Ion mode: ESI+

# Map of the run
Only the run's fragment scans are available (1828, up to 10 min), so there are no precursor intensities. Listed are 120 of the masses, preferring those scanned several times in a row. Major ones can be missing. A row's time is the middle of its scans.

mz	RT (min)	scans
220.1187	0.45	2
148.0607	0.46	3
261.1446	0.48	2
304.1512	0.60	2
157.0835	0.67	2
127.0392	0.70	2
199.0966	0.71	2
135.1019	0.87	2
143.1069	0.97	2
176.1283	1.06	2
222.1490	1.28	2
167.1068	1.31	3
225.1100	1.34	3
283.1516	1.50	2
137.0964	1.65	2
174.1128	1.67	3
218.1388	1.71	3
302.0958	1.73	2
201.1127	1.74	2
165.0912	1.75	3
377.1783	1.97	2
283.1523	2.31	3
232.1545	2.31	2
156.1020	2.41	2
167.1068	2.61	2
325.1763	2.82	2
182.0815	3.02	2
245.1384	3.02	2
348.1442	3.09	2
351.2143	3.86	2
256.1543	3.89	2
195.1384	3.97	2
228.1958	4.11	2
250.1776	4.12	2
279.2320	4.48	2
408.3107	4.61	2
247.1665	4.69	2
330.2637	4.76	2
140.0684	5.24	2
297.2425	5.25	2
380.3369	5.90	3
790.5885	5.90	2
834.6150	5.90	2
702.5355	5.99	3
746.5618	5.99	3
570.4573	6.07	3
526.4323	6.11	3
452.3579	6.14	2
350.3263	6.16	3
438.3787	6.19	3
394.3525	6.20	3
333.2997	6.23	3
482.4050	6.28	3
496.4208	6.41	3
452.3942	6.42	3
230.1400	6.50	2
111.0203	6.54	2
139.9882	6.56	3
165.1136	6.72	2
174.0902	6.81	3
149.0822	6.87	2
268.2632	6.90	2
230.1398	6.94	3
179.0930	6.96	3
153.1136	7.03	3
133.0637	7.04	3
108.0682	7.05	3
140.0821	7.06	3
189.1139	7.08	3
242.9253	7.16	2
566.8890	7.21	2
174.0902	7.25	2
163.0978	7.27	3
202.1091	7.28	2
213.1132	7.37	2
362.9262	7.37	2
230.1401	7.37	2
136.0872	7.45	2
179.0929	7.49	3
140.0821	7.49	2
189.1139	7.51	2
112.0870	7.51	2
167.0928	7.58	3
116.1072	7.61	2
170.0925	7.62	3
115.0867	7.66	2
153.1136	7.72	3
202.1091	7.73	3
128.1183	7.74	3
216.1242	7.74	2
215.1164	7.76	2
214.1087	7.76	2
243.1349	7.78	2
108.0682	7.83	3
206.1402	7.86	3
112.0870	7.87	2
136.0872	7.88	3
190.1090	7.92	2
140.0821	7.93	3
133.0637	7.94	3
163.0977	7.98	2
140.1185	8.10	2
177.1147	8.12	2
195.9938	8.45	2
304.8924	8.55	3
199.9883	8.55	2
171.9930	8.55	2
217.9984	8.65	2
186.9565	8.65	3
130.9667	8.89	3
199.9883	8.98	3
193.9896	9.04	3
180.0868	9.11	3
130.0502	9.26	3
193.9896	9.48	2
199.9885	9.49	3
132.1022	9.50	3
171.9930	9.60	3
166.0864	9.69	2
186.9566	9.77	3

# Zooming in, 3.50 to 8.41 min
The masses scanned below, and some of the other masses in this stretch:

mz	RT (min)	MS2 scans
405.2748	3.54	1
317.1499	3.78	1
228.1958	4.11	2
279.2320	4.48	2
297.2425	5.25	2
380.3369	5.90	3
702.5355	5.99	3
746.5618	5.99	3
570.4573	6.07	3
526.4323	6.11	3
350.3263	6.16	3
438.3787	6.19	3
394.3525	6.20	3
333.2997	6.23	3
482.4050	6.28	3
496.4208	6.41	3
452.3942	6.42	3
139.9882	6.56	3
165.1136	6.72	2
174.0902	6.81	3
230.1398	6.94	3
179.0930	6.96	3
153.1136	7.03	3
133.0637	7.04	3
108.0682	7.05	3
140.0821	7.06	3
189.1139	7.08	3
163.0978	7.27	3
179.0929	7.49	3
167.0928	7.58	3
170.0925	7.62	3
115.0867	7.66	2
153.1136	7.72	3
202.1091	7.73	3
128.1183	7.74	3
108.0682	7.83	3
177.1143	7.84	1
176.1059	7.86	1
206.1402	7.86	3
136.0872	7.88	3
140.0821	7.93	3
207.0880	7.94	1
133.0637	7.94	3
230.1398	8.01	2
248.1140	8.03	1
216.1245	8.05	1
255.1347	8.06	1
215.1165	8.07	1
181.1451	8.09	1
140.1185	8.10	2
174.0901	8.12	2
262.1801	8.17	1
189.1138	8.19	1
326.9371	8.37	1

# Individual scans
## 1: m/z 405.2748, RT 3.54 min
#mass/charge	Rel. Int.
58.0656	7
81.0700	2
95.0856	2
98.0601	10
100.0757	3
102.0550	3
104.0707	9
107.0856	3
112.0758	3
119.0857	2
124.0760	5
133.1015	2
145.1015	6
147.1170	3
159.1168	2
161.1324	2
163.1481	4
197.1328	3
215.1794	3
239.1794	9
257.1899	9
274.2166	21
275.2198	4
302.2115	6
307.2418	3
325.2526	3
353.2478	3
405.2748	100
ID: C23H37N2O4+; most likely C23H36N2O4 as [M+H]+. No structure assigned. (p = 0.85).
Fragment ions: 58.0656: C3H8N+ | 81.0700: C6H9+ | 95.0856: C7H11+ | 98.0601: C5H8NO+ | 100.0757: C5H10NO+ | 102.0550: C4H8NO2+ | 104.0707: C4H10NO2+ | 107.0856: C8H11+ | 112.0758: C6H10NO+ | 119.0857: C9H11+ | 124.0760: C7H10NO+ | 133.1015: C10H13+ | 145.1015: C11H13+ | 147.1170: C11H15+ | 159.1168: C12H15+ | 161.1324: C12H17+ | 163.1481: C12H19+ | 197.1328: C15H17+ | 215.1794: C16H23+ | 239.1794: C18H23+ | 257.1899: C18H25O+ | 274.2166: C18H28NO+ | 302.2115: C19H28NO2+ | 405.2748: precursor

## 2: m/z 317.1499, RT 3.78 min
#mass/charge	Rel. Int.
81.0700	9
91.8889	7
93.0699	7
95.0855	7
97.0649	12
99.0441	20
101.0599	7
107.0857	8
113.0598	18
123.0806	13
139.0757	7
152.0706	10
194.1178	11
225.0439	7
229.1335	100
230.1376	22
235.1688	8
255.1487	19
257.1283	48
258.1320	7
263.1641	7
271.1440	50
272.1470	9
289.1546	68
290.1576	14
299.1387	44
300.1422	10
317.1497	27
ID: C17H21N2O4+; most likely C17H20N2O4 as [M+H]+. No structure assigned. This scan alone may not settle the call. (p = 0.87).
Fragment ions: 81.0700: C6H9+ | 93.0699: C7H9+ | 95.0855: C7H11+ | 97.0649: C6H9O+ | 99.0441: C5H7O2+ | 101.0599: C5H9O2+ | 107.0857: C8H11+ | 113.0598: C6H9O2+ | 123.0806: C8H11O+ | 139.0757: C8H11O2+ | 152.0706: C8H10NO2+ | 194.1178: C11H16NO2+ | 229.1335: C14H17N2O+ | 255.1487: C16H19N2O+ | 257.1283: C15H17N2O2+ | 271.1440: C16H19N2O2+ | 289.1546: C16H21N2O3+ | 299.1387: C17H19N2O3+ | 317.1497: precursor

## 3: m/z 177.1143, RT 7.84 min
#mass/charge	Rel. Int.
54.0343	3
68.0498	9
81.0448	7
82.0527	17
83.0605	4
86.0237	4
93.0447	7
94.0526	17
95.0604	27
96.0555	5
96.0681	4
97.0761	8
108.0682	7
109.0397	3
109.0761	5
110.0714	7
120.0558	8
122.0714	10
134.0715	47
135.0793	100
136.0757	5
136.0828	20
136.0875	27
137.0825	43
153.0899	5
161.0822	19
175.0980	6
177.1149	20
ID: Tentative composition C9H13N4+. This scan alone may not settle the call. (p = 0.69).
Fragment ions: 68.0498: C4H6N+ | 81.0448: C4H5N2+ | 83.0605: C4H7N2+ | 93.0447: C5H5N2+ | 94.0526: C5H6N2+• | 95.0604: C5H7N2+ | 97.0761: C5H9N2+ | 109.0761: C6H9N2+ | 110.0714: C5H8N3+ | 120.0558: C6H6N3+ | 122.0714: C6H8N3+ | 134.0715: C7H8N3+ | 135.0793: C7H9N3+• | 136.0875: C7H10N3+ | 137.0825: C6H9N4+ | 161.0822: C8H9N4+ | 177.1149: precursor

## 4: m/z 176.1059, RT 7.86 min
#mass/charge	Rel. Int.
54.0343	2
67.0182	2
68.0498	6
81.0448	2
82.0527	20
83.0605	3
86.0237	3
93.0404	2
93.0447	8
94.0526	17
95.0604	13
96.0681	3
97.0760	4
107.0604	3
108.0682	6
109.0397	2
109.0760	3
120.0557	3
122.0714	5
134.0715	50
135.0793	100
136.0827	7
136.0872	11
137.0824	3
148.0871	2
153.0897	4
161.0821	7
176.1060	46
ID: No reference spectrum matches. Formula: undetermined. By mass alone: 161.0821 C8H9N4+, 136.0872 C7H10N3+, 134.0715 C7H8N3+, 68.0498 C4H6N+.

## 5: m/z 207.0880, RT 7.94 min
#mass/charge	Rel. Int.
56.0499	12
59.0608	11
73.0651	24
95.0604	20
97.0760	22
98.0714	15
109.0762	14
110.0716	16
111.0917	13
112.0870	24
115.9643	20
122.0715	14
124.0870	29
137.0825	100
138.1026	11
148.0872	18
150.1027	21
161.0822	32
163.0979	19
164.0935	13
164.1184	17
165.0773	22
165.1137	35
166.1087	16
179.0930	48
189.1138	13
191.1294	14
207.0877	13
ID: Tentative composition C9H11N4O2+. (p = 0.59).
Fragment ions: 56.0499: C3H6N+ | 59.0608: C2H7N2+ | 95.0604: C5H7N2+ | 97.0760: C5H9N2+ | 98.0714: C4H8N3+ | 109.0762: C6H9N2+ | 110.0716: C5H8N3+ | 111.0917: C6H11N2+ | 122.0715: C6H8N3+ | 124.0870: C6H10N3+ | 137.0825: C6H9N4+ | 148.0872: C8H10N3+ | 161.0822: C8H9N4+ | 163.0979: C8H11N4+ | 165.0773: C7H9N4O+ | 179.0930: C8H11N4O+ | 207.0877: precursor

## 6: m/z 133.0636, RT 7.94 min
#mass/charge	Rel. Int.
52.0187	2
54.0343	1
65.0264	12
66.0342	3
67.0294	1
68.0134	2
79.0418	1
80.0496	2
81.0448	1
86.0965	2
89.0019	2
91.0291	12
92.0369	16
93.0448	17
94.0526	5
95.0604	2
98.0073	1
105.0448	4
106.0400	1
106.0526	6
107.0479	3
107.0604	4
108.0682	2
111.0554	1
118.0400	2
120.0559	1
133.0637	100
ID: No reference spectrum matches. Formula: undetermined. Losses from the precursor: HCN to 106.0526. By mass alone: 118.0400 C6H4N3+, 105.0448 C6H5N2+, 93.0448 C5H5N2+, 91.0291 C5H3N2+, 86.0965 C5H12N+, 66.0342 C4H4N+.

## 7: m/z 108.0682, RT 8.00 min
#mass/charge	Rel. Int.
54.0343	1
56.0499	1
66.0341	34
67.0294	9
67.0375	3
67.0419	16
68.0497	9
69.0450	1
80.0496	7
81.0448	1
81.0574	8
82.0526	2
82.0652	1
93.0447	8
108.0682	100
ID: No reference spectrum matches. Formula: undetermined. Losses from the precursor: HCN to 81.0574. By mass alone: 93.0447 C5H5N2+, 80.0496 C5H6N+, 68.0497 C4H6N+, 67.0294 C3H3N2+, 66.0341 C4H4N+.

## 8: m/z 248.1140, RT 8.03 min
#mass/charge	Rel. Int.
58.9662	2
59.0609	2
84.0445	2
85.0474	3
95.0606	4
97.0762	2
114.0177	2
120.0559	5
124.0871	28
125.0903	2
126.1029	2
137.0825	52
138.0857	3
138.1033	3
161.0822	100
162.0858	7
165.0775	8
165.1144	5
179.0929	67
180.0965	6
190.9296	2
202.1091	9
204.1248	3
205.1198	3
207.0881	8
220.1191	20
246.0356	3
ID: Tentative composition C11H14N5O2+. (p = 0.61).
Fragment ions: 120.0559: C6H6N3+ | 124.0871: C6H10N3+ | 137.0825: C6H9N4+ | 161.0822: C8H9N4+ | 165.0775: C7H9N4O+ | 165.1144: C8H13N4+ | 179.0929: C8H11N4O+ | 202.1091: C10H12N5+ | 207.0881: C9H11N4O2+ | 220.1191: C10H14N5O+

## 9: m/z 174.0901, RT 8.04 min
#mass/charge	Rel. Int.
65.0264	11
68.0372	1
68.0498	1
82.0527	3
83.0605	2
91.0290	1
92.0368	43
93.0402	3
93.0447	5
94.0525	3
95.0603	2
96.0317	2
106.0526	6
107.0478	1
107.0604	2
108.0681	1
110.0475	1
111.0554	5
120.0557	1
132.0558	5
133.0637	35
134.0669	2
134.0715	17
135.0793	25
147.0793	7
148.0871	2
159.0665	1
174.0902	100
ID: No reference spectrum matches. Formula: undetermined. Losses from the precursor: HCN to 147.0793. By mass alone: 134.0715 C7H8N3+, 132.0558 C7H6N3+.

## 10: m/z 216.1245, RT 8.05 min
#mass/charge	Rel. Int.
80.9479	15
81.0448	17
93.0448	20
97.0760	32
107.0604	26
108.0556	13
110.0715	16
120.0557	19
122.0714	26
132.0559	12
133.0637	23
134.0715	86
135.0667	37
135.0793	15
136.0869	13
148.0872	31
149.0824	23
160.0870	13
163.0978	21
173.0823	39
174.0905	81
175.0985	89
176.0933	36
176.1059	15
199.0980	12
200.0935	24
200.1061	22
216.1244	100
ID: Composition C11H14N5+; not identified further. This scan alone may not settle the call. (p = 0.93).
Fragment ions: 81.0448: C4H5N2+ | 93.0448: C5H5N2+ | 97.0760: C5H9N2+ | 107.0604: C6H7N2+ | 108.0556: C5H6N3+ | 110.0715: C5H8N3+ | 120.0557: C6H6N3+ | 122.0714: C6H8N3+ | 132.0559: C7H6N3+ | 133.0637: C7H7N3+• | 134.0715: C7H8N3+ | 135.0667: C6H7N4+ | 135.0793: C7H9N3+• | 136.0869: C7H10N3+ | 148.0872: C8H10N3+ | 149.0824: C7H9N4+ | 160.0870: C9H10N3+ | 163.0978: C8H11N4+ | 173.0823: C9H9N4+ | 174.0905: C9H10N4+• | 175.0985: C9H11N4+ | 176.0933: C8H10N5+ | 176.1059: C9H12N4+• | 199.0980: C11H11N4+ | 200.0935: C10H10N5+ | 200.1061: C11H12N4+• | 216.1244: precursor

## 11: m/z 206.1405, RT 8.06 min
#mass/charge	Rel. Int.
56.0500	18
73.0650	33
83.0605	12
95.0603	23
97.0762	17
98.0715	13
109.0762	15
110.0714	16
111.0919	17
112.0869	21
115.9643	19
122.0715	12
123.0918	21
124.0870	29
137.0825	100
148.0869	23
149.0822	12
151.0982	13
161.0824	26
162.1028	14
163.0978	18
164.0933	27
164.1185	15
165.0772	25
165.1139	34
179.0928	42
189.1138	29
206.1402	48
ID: Tentative composition C10H16N5+. (p = 0.68).
Fragment ions: 56.0500: C3H6N+ | 83.0605: C4H7N2+ | 95.0603: C5H7N2+ | 97.0762: C5H9N2+ | 98.0715: C4H8N3+ | 109.0762: C6H9N2+ | 110.0714: C5H8N3+ | 111.0919: C6H11N2+ | 112.0869: C5H10N3+ | 122.0715: C6H8N3+ | 123.0918: C7H11N2+ | 124.0870: C6H10N3+ | 137.0825: C6H9N4+ | 148.0869: C8H10N3+ | 149.0822: C7H9N4+ | 151.0982: C7H11N4+ | 161.0824: C8H9N4+ | 162.1028: C9H12N3+ | 163.0978: C8H11N4+ | 164.0933: C7H10N5+ | 164.1185: C9H14N3+ | 165.1139: C8H13N4+ | 189.1138: C10H13N4+ | 206.1402: precursor

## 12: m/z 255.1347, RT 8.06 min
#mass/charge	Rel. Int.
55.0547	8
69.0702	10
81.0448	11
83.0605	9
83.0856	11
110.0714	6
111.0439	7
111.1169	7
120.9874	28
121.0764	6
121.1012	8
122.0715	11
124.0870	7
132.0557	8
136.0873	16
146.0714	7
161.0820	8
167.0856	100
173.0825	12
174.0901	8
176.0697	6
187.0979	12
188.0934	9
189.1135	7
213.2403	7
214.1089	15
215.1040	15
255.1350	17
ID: Tentative composition C13H15N6+. This ion alone may not settle the call.

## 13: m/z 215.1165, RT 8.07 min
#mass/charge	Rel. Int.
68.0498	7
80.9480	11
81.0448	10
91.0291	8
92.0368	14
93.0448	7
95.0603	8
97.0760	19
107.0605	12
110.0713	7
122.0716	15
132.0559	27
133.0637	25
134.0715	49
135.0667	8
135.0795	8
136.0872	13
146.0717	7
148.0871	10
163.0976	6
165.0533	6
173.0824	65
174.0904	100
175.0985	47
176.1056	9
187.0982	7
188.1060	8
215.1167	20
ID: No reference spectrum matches. Formula: undetermined. By mass alone: 173.0824 C9H9N4+, 148.0871 C8H10N3+, 107.0605 C6H7N2+, 97.0760 C5H9N2+, 95.0603 C5H7N2+, 93.0448 C5H5N2+, 91.0291 C5H3N2+, 81.0448 C4H5N2+, 68.0498 C4H6N+.

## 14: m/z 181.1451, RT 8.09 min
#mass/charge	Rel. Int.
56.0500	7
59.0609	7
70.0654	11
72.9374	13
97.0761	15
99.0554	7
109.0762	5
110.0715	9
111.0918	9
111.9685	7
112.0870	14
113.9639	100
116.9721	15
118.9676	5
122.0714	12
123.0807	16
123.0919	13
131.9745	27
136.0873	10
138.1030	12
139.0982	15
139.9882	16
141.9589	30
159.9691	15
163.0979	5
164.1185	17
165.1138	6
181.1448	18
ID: Tentative composition C9H17N4+. This ion alone may not settle the call. Much of the strong signal is not assigned to this ion.

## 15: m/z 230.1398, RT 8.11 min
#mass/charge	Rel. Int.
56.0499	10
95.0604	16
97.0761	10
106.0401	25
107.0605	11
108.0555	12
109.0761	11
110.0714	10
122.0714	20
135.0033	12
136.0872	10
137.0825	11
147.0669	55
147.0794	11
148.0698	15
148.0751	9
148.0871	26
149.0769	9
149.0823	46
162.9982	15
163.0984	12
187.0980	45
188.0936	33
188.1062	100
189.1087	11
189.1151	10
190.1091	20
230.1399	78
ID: C12H16N5+; most likely C12H15N5 as [M+H]+. No structure assigned. This scan alone may not settle the call. (p = 0.78).
Fragment ions: 56.0499: C3H6N+ | 95.0604: C5H7N2+ | 97.0761: C5H9N2+ | 106.0401: C5H4N3+ | 107.0605: C6H7N2+ | 108.0555: C5H6N3+ | 109.0761: C6H9N2+ | 110.0714: C5H8N3+ | 122.0714: C6H8N3+ | 136.0872: C7H10N3+ | 137.0825: C6H9N4+ | 147.0669: C7H7N4+ | 147.0794: C8H9N3+• | 148.0871: C8H10N3+ | 149.0823: C7H9N4+ | 163.0984: C8H11N4+ | 187.0980: C10H11N4+ | 188.0936: C9H10N5+ | 188.1062: C10H12N4+• | 190.1091: C9H12N5+ | 230.1399: precursor
Candidates for C12H15N5 [M+H]+, with the chance of each: Cc1cc(Nc2nc(C)cc(C)n2)nc(C)n1 (in silico) 5% | Cc1cc(C)nc(Nc2nc(C)cc(C)n2)n1 4% | Cc1cc(Nc2cc(C)nc(C)n2)nc(C)n1 3% | not listed 88%

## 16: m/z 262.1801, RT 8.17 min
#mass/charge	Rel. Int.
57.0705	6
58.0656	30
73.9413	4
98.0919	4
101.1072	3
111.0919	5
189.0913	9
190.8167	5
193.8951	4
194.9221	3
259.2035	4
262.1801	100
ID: Composition C16H24NO2+; not identified further. This scan alone may not settle the call. (p = 0.98).
Fragment ions: 57.0705: C4H9+ | 58.0656: C3H8N+ | 189.0913: C12H13O2+ | 262.1801: precursor

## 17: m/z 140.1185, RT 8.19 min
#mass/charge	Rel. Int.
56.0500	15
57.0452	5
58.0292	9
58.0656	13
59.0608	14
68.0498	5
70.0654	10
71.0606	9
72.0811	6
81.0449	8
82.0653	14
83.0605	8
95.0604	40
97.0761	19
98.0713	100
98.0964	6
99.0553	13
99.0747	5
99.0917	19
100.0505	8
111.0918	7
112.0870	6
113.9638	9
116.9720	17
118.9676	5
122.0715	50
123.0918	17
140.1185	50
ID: C7H14N3+; most likely C7H13N3 as [M+H]+. No structure assigned. (p = 0.87).
Fragment ions: 56.0500: C3H6N+ | 57.0452: C2H5N2+ | 58.0656: C3H8N+ | 59.0608: C2H7N2+ | 68.0498: C4H6N+ | 70.0654: C4H8N+ | 71.0606: C3H7N2+ | 72.0811: C4H10N+ | 81.0449: C4H5N2+ | 82.0653: C5H8N+ | 83.0605: C4H7N2+ | 95.0604: C5H7N2+ | 97.0761: C5H9N2+ | 98.0713: C4H8N3+ | 98.0964: C6H12N+ | 99.0917: C5H11N2+ | 111.0918: C6H11N2+ | 112.0870: C5H10N3+ | 123.0918: C7H11N2+ | 140.1185: precursor

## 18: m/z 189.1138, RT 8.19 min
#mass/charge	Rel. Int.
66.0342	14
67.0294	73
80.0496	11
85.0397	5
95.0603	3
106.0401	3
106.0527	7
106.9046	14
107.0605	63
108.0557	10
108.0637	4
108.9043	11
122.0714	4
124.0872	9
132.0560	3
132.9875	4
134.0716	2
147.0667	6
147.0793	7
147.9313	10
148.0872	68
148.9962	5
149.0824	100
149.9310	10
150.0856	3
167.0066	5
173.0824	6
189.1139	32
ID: Tentative composition C10H13N4+. (p = 0.69).
Fragment ions: 66.0342: C4H4N+ | 67.0294: C3H3N2+ | 80.0496: C5H6N+ | 107.0605: C6H7N2+ | 108.0557: C5H6N3+ | 122.0714: C6H8N3+ | 124.0872: C6H10N3+ | 147.0667: C7H7N4+ | 148.0872: C8H10N3+ | 149.0824: C7H9N4+ | 173.0824: C9H9N4+ | 189.1139: precursor

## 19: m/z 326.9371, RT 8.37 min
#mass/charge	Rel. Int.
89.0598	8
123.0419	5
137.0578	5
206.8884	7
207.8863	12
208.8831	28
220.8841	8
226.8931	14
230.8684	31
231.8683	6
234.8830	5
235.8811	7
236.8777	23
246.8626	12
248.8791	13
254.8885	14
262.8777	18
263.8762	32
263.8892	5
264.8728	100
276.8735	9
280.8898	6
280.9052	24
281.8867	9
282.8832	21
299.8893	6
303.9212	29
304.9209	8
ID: Likely inorganic or metal-containing ion. (p = 0.80)

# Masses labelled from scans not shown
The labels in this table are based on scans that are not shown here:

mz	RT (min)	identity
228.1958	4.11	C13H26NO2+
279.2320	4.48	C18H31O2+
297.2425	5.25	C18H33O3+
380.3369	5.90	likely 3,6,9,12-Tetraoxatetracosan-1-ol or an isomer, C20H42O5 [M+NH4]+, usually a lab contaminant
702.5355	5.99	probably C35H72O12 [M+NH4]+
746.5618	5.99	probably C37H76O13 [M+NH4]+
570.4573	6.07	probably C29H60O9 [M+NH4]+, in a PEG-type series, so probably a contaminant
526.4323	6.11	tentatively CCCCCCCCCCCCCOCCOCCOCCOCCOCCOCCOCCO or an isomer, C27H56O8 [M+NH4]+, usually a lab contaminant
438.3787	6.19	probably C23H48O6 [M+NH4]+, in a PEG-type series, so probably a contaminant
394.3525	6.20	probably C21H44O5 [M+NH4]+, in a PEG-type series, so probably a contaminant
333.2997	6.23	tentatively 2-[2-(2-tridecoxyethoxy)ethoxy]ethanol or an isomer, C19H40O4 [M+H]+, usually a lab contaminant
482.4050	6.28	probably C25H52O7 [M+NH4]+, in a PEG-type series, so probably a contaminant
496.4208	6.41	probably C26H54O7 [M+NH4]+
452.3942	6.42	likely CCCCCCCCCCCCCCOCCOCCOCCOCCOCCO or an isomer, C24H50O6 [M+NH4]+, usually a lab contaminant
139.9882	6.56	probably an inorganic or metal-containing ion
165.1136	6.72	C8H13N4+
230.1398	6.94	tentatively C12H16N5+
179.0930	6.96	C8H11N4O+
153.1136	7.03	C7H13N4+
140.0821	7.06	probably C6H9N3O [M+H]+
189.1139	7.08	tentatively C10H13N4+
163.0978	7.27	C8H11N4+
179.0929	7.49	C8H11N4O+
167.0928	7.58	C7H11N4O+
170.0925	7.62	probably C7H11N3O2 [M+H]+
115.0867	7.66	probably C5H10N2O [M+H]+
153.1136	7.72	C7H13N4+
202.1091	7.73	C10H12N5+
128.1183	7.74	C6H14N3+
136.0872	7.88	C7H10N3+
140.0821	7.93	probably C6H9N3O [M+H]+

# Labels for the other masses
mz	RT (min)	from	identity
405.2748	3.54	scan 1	probably C23H36N2O4 [M+H]+
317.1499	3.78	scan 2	probably C17H20N2O4 [M+H]+
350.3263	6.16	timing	probably [M+NH4]+ of the molecule that gives 333.2997 (tentatively 2-[2-(2-tridecoxyethoxy)ethoxy]ethanol or an isomer), usually a lab contaminant
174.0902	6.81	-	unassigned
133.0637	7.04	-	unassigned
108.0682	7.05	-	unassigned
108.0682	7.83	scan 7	unassigned
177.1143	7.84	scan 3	tentatively C9H13N4+
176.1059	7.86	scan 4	unassigned
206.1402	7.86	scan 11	tentatively C10H16N5+
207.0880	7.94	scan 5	tentatively C9H11N4O2+
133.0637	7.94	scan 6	unassigned
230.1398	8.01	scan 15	probably C12H15N5 [M+H]+
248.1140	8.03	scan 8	tentatively C11H14N5O2+
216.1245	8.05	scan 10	probably C11H14N5+
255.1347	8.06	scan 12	tentatively C13H15N6+
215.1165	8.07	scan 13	unassigned
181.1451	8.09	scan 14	tentatively C9H17N4+ (the spectrum may be mixed)
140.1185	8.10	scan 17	probably C7H13N3 [M+H]+
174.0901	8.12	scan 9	unassigned
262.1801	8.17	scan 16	probably C16H24NO2+
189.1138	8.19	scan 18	tentatively C10H13N4+
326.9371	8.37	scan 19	probably an inorganic or metal-containing ion

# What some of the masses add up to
- At 6.23 min, 2 masses probably come from one molecule, tentatively 2-[2-(2-tridecoxyethoxy)ethoxy]ethanol or an isomer (C19H40O4), usually a lab contaminant: 333.2997 [M+H]+ and 350.3263 [M+NH4]+.